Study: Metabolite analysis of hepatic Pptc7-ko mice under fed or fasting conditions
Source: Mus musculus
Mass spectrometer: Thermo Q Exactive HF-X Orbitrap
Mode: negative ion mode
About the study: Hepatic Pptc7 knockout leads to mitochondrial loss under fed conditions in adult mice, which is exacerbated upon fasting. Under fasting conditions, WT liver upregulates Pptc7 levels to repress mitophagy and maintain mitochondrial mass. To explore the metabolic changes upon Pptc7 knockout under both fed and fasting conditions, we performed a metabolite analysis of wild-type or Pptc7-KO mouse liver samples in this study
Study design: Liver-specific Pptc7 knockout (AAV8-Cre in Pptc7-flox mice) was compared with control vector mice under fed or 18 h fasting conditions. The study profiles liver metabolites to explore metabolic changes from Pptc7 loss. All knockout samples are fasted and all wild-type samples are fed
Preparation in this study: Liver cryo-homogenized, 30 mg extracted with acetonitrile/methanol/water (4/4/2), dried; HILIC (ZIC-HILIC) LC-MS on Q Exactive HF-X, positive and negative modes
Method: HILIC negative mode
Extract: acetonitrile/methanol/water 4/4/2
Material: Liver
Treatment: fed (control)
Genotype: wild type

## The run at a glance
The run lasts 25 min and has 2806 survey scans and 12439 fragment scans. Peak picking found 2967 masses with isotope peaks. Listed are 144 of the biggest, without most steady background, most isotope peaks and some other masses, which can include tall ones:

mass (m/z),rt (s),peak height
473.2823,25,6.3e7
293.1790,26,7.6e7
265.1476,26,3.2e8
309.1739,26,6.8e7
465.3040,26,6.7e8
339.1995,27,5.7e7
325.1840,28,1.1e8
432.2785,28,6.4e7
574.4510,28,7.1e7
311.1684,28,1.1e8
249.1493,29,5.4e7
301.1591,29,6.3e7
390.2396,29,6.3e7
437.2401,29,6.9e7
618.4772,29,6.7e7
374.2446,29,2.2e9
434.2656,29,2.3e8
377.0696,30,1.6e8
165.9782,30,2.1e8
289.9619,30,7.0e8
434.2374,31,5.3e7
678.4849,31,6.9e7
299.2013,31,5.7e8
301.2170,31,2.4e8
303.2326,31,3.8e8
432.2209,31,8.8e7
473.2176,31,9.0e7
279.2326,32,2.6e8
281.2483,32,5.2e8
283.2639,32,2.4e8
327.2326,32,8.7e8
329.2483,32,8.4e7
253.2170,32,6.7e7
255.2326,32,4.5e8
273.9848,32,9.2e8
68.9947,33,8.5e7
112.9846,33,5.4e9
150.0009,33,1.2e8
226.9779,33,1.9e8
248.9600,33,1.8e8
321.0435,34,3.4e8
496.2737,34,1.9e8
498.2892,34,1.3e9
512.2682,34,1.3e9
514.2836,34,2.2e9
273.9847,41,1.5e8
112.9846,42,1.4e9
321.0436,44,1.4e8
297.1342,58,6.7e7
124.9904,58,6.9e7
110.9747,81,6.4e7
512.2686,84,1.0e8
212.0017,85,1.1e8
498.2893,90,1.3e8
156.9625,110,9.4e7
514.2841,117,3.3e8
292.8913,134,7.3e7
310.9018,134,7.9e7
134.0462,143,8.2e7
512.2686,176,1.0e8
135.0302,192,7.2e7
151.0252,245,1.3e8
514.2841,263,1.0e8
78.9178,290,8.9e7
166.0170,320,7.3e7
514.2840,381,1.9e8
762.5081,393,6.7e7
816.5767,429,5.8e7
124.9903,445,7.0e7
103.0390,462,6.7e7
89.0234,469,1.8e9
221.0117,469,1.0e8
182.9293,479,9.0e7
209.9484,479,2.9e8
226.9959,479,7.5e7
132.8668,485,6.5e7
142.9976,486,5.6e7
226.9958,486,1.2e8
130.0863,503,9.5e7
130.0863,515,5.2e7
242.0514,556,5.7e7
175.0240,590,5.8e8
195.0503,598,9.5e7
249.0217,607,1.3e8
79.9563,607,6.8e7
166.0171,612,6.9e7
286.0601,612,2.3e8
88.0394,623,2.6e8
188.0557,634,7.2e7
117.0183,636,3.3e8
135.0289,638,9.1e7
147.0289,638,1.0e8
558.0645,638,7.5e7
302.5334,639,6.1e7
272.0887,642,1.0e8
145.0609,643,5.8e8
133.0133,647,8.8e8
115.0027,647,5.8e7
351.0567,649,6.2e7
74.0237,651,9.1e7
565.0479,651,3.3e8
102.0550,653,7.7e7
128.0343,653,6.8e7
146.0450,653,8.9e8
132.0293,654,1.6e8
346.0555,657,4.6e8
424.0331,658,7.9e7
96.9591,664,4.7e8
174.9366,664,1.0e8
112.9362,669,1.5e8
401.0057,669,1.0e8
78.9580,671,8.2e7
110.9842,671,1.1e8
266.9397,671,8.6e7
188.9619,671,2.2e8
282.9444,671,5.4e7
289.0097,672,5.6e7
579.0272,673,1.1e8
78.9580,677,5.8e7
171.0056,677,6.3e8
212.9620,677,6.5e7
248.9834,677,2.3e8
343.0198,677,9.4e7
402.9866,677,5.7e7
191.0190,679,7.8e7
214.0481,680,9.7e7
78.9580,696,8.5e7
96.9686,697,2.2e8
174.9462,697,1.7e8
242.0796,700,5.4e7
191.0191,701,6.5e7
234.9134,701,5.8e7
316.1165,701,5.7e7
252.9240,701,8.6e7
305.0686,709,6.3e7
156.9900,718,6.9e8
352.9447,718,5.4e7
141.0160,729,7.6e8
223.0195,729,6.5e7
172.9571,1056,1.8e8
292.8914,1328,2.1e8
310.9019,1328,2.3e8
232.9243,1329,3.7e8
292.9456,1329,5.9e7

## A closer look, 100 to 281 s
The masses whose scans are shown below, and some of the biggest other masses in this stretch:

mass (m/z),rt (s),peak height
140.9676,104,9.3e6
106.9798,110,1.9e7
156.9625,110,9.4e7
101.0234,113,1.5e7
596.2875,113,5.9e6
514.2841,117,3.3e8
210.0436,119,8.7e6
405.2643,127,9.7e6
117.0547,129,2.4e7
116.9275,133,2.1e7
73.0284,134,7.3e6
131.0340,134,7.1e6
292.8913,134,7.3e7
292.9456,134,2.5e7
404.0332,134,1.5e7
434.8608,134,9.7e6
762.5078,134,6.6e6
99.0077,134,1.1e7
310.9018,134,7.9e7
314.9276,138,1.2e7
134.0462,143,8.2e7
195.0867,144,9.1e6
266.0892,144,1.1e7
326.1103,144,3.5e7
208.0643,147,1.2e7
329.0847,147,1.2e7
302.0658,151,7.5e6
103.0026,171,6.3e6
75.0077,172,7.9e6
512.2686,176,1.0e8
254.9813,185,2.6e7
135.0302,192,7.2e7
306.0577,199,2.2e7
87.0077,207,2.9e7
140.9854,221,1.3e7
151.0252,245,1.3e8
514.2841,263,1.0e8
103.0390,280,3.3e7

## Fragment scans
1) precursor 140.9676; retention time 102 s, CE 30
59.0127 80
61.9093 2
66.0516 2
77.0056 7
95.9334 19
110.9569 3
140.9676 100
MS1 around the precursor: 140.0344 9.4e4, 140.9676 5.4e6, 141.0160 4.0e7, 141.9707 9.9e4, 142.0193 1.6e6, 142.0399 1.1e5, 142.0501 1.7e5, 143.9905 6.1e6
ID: Composition C2H5O3S2-; not identified further.
Assigned peaks: 59.0127 = C2H3O2- | 77.0056 = C2H5OS- | 110.9569 = CH3O2S2- | 140.9676 = precursor

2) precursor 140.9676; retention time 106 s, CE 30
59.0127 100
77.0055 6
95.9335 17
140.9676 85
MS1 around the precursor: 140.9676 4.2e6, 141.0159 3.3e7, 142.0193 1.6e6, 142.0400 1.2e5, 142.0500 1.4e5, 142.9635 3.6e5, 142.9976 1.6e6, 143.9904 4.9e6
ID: Composition C2H5O3S2-; not identified further.
Assigned peaks: 59.0127 = C2H3O2- | 77.0055 = C2H5OS- | 140.9676 = precursor

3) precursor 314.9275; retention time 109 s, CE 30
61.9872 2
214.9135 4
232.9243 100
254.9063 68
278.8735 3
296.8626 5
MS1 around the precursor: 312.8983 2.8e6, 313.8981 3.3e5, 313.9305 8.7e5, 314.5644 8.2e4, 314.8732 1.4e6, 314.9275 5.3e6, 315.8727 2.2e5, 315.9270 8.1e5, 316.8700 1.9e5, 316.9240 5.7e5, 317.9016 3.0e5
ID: Likely inorganic or metal-containing ion.

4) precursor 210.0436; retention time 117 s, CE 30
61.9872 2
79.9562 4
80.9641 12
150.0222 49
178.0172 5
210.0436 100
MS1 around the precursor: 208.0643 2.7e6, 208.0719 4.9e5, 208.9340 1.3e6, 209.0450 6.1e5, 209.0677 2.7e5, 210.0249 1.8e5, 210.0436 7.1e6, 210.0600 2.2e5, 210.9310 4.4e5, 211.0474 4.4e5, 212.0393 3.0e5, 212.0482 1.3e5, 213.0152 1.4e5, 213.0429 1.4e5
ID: Composition C6H12NO5S-; not identified further. Likely class: Carboxylic acids and derivatives.
Assigned peaks: 80.9641 = HO3S- | 150.0222 = C4H8NO3S- | 178.0172 = C5H8NO4S- | 210.0436 = precursor

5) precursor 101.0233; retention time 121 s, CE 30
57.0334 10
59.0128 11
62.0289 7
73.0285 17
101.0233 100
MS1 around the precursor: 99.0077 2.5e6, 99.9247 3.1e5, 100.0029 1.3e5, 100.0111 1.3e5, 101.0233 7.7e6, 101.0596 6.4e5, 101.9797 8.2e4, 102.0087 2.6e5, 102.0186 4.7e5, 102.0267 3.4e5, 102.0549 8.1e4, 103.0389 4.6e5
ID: Composition C4H5O3-; not identified further.
Assigned peaks: 57.0334 = C3H5O- | 59.0128 = C2H3O2- | 73.0285 = C3H5O2- | 101.0233 = precursor

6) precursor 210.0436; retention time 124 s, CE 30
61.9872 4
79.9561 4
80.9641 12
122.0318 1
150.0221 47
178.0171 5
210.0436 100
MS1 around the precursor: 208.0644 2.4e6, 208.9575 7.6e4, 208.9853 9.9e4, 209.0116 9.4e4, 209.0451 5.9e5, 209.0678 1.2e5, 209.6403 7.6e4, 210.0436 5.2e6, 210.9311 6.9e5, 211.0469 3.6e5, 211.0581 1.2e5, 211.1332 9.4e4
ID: Composition C6H12NO5S-; not identified further. Likely class: Carboxylic acids and derivatives.
Assigned peaks: 80.9641 = HO3S- | 150.0221 = C4H8NO3S- | 178.0171 = C5H8NO4S- | 210.0436 = precursor

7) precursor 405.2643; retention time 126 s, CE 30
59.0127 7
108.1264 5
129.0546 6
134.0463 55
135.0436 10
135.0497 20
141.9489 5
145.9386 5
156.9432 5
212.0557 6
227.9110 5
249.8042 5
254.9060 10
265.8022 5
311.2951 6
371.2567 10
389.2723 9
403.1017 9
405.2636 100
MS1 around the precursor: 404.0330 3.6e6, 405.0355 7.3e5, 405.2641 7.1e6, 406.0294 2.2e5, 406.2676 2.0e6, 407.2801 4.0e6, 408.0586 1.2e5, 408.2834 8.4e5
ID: Best ion formula, uncertain: C24H37O5-. This scan alone may not settle the call.

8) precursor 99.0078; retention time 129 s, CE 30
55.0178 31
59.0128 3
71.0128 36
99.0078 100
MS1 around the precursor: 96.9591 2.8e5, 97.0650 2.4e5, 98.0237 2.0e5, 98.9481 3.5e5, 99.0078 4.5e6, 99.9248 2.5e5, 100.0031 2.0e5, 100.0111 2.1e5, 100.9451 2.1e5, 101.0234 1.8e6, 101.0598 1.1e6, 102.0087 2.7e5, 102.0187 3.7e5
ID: Composition C4H3O3-; not identified further.
Assigned peaks: 55.0178 = C3H3O- | 71.0128 = C3H3O2- | 99.0078 = precursor

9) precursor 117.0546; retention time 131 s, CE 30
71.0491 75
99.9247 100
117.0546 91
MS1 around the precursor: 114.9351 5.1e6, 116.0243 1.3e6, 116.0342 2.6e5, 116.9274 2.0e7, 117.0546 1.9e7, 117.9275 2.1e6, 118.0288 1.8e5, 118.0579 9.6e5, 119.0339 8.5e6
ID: Composition C5H9O3-; not identified further. The spectrum may be mixed.

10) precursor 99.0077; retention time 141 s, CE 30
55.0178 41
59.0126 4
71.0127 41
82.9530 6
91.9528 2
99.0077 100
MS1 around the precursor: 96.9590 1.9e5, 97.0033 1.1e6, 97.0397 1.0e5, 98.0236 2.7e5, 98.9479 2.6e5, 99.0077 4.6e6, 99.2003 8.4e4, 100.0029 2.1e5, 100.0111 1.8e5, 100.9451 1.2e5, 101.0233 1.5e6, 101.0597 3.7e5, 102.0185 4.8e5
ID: Composition C4H3O3-; not identified further.
Assigned peaks: 55.0178 = C3H3O- | 71.0127 = C3H3O2- | 99.0077 = precursor

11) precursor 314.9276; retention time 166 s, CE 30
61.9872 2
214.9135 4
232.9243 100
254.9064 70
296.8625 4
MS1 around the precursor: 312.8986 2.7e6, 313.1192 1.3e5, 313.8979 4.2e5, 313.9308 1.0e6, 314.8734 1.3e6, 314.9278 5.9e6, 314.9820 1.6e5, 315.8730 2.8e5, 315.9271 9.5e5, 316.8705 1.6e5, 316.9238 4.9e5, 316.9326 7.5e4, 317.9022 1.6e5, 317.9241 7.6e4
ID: Likely inorganic or metal-containing ion.

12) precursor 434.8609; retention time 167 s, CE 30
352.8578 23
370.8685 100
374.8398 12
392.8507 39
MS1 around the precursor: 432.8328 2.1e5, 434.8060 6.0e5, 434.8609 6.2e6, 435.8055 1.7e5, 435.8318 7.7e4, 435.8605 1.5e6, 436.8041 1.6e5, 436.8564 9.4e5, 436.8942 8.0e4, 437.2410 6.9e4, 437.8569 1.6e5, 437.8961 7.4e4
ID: Likely inorganic or metal-containing ion.

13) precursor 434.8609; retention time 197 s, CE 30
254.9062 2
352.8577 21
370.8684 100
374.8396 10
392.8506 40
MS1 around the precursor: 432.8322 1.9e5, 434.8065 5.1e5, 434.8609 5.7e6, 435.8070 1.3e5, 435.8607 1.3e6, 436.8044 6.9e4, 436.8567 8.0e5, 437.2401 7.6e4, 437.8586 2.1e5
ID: Likely inorganic or metal-containing ion.

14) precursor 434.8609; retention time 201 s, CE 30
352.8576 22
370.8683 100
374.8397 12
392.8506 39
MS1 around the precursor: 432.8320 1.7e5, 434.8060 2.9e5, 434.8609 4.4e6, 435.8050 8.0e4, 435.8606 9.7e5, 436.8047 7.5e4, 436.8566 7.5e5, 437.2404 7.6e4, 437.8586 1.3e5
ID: Likely inorganic or metal-containing ion.

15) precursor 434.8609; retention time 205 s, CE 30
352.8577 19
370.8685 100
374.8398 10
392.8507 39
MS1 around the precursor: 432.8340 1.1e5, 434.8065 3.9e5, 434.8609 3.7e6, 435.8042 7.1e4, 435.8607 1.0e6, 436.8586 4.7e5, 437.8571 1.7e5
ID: Likely inorganic or metal-containing ion.

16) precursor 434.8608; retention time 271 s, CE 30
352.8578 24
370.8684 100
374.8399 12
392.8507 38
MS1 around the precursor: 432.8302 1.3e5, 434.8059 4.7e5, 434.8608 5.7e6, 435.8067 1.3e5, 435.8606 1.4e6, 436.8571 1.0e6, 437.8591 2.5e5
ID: Likely inorganic or metal-containing ion.

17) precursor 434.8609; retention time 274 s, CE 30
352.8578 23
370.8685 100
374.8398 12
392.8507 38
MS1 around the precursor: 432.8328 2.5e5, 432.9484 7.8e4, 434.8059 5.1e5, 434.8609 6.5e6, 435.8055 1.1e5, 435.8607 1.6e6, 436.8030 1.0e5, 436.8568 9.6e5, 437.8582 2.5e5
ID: Likely inorganic or metal-containing ion.

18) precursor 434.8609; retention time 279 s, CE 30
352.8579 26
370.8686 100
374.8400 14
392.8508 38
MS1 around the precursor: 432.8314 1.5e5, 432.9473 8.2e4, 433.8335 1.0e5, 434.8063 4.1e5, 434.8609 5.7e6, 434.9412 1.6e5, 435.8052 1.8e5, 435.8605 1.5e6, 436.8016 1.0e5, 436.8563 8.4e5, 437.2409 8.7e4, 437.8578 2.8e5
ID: Likely inorganic or metal-containing ion.

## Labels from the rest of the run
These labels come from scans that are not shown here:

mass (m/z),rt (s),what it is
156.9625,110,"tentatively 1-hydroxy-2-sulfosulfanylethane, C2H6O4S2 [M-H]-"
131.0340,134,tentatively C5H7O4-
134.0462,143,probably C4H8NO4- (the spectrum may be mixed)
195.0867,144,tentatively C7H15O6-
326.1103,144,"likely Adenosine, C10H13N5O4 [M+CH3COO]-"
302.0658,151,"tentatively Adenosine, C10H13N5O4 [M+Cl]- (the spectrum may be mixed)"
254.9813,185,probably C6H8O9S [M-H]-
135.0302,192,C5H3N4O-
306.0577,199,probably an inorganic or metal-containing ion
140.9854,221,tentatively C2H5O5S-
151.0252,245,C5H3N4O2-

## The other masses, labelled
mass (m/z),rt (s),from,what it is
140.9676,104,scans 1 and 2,C2H5O3S2-
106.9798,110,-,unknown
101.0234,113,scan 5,C4H5O3-
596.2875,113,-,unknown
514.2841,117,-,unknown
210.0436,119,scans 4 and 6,C6H12NO5S-
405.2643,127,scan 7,tentatively C24H37O5-
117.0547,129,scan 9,probably C5H9O3- (the spectrum may be mixed)
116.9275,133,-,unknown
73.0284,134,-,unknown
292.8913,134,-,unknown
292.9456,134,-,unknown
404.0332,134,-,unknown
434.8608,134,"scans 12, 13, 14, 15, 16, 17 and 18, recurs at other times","probably an inorganic or metal-containing ion (perhaps background, or a peak's tail)"
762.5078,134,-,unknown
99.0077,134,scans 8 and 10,C4H3O3-
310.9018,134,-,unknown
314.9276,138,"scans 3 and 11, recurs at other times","probably an inorganic or metal-containing ion (perhaps background, or a peak's tail)"
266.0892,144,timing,probably [M-H]- of the molecule that gives 326.1103 (likely Adenosine)
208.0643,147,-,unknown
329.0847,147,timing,probably [M+NO3]- of the molecule that gives 326.1103 (likely Adenosine)
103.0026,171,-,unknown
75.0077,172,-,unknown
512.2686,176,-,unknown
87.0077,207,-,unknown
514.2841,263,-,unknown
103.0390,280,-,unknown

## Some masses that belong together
- At 144 s, 3 masses probably come from one molecule, likely Adenosine (C10H13N5O4): 326.1103 [M+CH3COO]-, 266.0892 [M-H]- and 329.0847 [M+NO3]-.